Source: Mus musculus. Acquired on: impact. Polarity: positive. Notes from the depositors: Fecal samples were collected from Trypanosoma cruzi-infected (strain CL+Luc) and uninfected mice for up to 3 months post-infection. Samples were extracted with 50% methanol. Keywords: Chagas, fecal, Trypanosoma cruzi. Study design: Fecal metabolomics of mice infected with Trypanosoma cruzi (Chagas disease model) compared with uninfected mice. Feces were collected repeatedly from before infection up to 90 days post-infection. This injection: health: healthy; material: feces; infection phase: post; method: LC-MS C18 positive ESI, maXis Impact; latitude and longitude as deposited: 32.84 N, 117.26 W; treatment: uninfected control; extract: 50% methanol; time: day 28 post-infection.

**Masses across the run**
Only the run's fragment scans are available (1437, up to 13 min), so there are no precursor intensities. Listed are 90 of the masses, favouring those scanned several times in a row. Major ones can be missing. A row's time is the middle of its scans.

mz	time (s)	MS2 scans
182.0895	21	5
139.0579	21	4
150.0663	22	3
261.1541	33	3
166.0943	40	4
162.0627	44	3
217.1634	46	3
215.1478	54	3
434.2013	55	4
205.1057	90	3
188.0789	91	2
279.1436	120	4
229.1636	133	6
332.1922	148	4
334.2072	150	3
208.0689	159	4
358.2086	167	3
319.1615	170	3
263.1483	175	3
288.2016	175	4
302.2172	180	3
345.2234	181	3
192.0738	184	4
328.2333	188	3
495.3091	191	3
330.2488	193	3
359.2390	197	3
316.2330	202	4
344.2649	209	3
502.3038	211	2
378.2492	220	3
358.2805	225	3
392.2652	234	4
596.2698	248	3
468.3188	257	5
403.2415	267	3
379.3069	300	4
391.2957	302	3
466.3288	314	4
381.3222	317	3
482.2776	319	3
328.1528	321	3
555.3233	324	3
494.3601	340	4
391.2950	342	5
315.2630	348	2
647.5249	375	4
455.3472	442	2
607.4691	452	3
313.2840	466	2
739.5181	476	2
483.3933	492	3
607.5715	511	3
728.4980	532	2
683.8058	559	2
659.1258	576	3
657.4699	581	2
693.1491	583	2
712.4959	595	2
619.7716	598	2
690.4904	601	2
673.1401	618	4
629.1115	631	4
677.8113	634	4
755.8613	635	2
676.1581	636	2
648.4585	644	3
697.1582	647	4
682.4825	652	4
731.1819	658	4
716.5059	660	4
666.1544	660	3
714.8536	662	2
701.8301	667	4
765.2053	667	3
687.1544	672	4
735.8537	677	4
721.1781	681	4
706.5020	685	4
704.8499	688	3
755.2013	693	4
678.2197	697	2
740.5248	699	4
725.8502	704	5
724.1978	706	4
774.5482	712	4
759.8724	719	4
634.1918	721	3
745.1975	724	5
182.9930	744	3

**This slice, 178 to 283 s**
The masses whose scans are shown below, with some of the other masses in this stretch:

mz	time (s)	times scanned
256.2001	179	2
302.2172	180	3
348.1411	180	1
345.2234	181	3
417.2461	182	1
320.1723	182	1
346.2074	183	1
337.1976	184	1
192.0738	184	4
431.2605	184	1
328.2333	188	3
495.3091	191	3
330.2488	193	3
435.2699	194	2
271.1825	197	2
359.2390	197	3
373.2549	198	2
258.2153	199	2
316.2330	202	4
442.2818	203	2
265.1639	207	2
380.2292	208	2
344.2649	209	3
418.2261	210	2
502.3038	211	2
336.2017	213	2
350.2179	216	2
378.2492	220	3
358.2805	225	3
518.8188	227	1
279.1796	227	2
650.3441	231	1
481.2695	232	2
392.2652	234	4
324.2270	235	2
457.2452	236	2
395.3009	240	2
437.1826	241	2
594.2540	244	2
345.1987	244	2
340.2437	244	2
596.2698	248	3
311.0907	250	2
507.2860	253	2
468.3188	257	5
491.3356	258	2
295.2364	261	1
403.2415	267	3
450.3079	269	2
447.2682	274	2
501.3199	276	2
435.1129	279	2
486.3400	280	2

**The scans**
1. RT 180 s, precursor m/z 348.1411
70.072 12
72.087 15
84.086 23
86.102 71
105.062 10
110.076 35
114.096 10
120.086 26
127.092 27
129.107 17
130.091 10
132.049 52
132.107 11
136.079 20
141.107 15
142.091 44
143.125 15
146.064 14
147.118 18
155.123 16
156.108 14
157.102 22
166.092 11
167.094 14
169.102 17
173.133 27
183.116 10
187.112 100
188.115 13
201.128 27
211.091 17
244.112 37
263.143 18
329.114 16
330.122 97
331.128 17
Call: No confident match or formula.

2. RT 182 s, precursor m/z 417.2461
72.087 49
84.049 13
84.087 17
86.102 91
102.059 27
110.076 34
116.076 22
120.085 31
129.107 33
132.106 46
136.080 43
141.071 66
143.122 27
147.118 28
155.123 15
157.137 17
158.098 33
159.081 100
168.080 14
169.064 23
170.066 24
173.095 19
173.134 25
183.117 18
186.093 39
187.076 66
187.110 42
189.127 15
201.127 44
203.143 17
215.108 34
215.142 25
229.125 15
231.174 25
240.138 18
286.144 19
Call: No annotation.

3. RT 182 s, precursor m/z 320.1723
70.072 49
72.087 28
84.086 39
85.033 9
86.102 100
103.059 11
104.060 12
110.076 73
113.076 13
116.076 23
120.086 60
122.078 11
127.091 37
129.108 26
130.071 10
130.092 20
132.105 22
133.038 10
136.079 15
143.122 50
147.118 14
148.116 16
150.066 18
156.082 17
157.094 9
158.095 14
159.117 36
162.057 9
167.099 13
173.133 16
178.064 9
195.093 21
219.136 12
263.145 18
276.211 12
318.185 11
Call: Tentative composition C15H22N5O3+. This spectrum alone may not be enough to confirm it. Much of the strong signal is not assigned to this ion.

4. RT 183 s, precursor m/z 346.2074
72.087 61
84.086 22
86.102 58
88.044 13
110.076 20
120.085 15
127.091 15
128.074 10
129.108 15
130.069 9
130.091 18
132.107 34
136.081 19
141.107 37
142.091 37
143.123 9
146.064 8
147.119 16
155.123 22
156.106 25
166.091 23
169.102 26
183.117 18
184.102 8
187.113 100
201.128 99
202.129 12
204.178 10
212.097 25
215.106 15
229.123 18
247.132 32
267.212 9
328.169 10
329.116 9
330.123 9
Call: No confident match or formula.

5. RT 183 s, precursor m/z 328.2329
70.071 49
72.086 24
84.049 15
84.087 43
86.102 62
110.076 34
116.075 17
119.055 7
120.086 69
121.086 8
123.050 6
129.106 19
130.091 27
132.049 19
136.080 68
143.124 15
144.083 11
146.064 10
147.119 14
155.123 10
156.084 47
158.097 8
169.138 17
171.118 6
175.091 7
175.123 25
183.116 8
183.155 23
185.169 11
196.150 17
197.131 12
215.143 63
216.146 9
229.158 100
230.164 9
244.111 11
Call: Tentative composition C14H34NO7+. This spectrum alone may not be enough to confirm it. Much of the strong signal is not assigned to this ion.

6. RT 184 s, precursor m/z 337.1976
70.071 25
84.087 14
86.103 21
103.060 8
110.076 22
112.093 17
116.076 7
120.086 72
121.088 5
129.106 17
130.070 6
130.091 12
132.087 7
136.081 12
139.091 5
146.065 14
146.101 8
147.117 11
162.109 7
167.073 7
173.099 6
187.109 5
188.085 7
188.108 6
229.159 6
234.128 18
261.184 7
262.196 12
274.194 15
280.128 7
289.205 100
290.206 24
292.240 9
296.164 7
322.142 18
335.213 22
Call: Probably not a sample metabolite as such: calcium adduct ion, CaC14H35NO3S+.

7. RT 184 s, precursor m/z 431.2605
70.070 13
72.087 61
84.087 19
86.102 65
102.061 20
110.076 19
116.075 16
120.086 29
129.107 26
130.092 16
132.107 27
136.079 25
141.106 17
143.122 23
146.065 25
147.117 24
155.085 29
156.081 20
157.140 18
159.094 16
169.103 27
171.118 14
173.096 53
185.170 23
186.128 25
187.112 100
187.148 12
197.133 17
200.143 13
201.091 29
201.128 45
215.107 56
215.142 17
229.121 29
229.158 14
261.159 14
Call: Unknown.

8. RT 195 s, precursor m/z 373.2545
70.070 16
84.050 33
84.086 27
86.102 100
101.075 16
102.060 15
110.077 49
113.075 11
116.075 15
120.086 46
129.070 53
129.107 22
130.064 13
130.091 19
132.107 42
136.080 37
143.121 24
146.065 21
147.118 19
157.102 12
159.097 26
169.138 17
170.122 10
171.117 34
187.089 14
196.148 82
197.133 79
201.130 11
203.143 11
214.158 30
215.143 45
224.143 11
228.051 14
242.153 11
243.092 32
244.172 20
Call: Unassigned.

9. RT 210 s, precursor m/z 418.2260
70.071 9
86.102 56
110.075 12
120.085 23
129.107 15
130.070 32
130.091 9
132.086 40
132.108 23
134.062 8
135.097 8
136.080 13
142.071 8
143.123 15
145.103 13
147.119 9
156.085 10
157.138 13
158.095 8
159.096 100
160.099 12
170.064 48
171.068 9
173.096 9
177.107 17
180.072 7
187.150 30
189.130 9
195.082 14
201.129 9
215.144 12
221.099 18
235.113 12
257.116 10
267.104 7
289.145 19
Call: Neutral losses: C8H13NO5 to 215.144.

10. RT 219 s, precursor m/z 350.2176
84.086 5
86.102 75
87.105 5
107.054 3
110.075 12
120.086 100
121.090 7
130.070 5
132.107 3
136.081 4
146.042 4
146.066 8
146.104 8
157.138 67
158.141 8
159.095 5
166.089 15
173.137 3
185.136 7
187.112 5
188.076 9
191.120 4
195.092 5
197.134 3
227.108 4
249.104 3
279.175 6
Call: Tentative composition C20H32NO2S+. A better scan would help confirm this. Much of the strong signal is not assigned to this ion.

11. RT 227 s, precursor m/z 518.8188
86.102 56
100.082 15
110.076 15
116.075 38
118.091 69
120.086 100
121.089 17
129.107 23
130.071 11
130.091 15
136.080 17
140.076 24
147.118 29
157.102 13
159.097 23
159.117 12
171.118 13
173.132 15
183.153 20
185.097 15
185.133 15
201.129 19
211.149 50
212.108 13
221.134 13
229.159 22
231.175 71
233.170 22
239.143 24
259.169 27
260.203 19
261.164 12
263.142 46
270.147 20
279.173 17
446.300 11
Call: No confident match or formula.

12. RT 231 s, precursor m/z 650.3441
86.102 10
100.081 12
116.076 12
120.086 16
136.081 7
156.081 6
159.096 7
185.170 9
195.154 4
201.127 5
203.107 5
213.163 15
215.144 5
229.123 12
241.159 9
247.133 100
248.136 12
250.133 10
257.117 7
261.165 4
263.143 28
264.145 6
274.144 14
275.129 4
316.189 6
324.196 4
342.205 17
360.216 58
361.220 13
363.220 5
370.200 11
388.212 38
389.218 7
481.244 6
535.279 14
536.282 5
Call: C31H48N5O10+; most likely C31H47N5O10 as [M+H]+. No structure assigned. Likely class: Carboxylic acids and derivatives.
Peaks: 156.081 = C11H10N+ | 203.107 = C13H15O2+ | 213.163 = C16H21+ | 215.144 = C15H19O+ | 229.123 = C15H17O2+ | 241.159 = C17H21O+ | 316.189 = C14H26N3O5+ | 342.205 = C16H28N3O5+ | 481.244 = C25H37O9+ | 535.279 = C26H39N4O8+

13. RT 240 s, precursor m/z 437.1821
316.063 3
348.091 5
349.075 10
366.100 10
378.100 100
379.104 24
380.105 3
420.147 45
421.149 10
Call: Candidate ion formulas, none certain: C23H25N4O5+, score 0.16.

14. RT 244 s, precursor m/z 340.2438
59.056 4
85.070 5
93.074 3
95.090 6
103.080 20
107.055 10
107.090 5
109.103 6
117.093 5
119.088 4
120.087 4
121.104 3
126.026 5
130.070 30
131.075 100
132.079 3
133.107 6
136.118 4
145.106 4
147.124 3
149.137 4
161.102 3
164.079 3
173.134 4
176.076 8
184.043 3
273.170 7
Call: Candidate ion formulas, none certain: C18H34N3OS+, score 0.09.

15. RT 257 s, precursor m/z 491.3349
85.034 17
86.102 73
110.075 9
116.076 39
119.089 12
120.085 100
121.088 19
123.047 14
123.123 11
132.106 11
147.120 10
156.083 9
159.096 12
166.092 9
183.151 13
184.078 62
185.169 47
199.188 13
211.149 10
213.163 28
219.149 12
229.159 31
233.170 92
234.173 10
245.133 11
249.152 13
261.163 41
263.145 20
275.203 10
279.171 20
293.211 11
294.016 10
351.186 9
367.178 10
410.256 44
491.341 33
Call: Unassigned.

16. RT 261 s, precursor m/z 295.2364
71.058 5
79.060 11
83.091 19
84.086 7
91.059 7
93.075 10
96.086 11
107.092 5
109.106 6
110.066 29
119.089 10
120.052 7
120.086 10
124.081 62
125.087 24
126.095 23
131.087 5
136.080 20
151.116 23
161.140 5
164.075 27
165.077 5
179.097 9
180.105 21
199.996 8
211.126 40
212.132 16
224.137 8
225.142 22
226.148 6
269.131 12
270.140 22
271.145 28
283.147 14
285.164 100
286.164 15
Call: Unknown.

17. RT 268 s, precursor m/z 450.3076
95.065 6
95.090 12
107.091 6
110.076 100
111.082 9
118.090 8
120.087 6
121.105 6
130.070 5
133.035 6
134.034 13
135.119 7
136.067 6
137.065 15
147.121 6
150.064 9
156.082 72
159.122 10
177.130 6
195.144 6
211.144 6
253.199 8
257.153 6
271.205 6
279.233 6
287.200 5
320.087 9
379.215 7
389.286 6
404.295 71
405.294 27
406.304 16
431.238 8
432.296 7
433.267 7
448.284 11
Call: Not annotated.

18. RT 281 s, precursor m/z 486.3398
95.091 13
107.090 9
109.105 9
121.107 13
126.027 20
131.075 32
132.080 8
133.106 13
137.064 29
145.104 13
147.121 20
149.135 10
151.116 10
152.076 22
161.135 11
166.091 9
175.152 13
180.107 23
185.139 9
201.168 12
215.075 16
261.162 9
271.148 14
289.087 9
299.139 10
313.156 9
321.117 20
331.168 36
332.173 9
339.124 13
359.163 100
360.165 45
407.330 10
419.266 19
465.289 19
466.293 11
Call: No annotation.

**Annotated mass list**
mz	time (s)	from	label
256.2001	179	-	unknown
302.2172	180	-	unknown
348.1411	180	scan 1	unknown
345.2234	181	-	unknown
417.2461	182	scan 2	unknown
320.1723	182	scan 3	tentatively C15H22N5O3+ (the spectrum may be mixed)
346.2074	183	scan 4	unknown
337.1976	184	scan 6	probably a calcium adduct ion
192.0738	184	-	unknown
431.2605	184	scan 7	unknown
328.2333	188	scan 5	tentatively C14H34NO7+ (the spectrum may be mixed)
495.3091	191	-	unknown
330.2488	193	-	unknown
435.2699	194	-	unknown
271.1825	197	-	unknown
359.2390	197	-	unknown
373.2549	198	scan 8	unknown
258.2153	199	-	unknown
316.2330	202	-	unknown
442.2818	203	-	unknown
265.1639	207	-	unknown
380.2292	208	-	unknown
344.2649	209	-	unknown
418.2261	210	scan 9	unknown
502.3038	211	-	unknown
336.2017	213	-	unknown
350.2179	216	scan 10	tentatively C20H32NO2S+ (the spectrum may be mixed)
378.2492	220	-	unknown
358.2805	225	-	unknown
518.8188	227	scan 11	unknown
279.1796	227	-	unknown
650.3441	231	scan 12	probably C31H47N5O10 [M+H]+
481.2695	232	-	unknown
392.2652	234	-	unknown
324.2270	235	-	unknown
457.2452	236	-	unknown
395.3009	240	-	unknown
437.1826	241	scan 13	unknown
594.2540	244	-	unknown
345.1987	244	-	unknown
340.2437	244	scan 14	unknown
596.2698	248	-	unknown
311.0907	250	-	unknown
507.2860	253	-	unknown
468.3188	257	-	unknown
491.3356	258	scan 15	unknown
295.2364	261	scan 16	unknown
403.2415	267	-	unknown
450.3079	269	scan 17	unknown
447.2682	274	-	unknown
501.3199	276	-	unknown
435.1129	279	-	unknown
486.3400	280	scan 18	unknown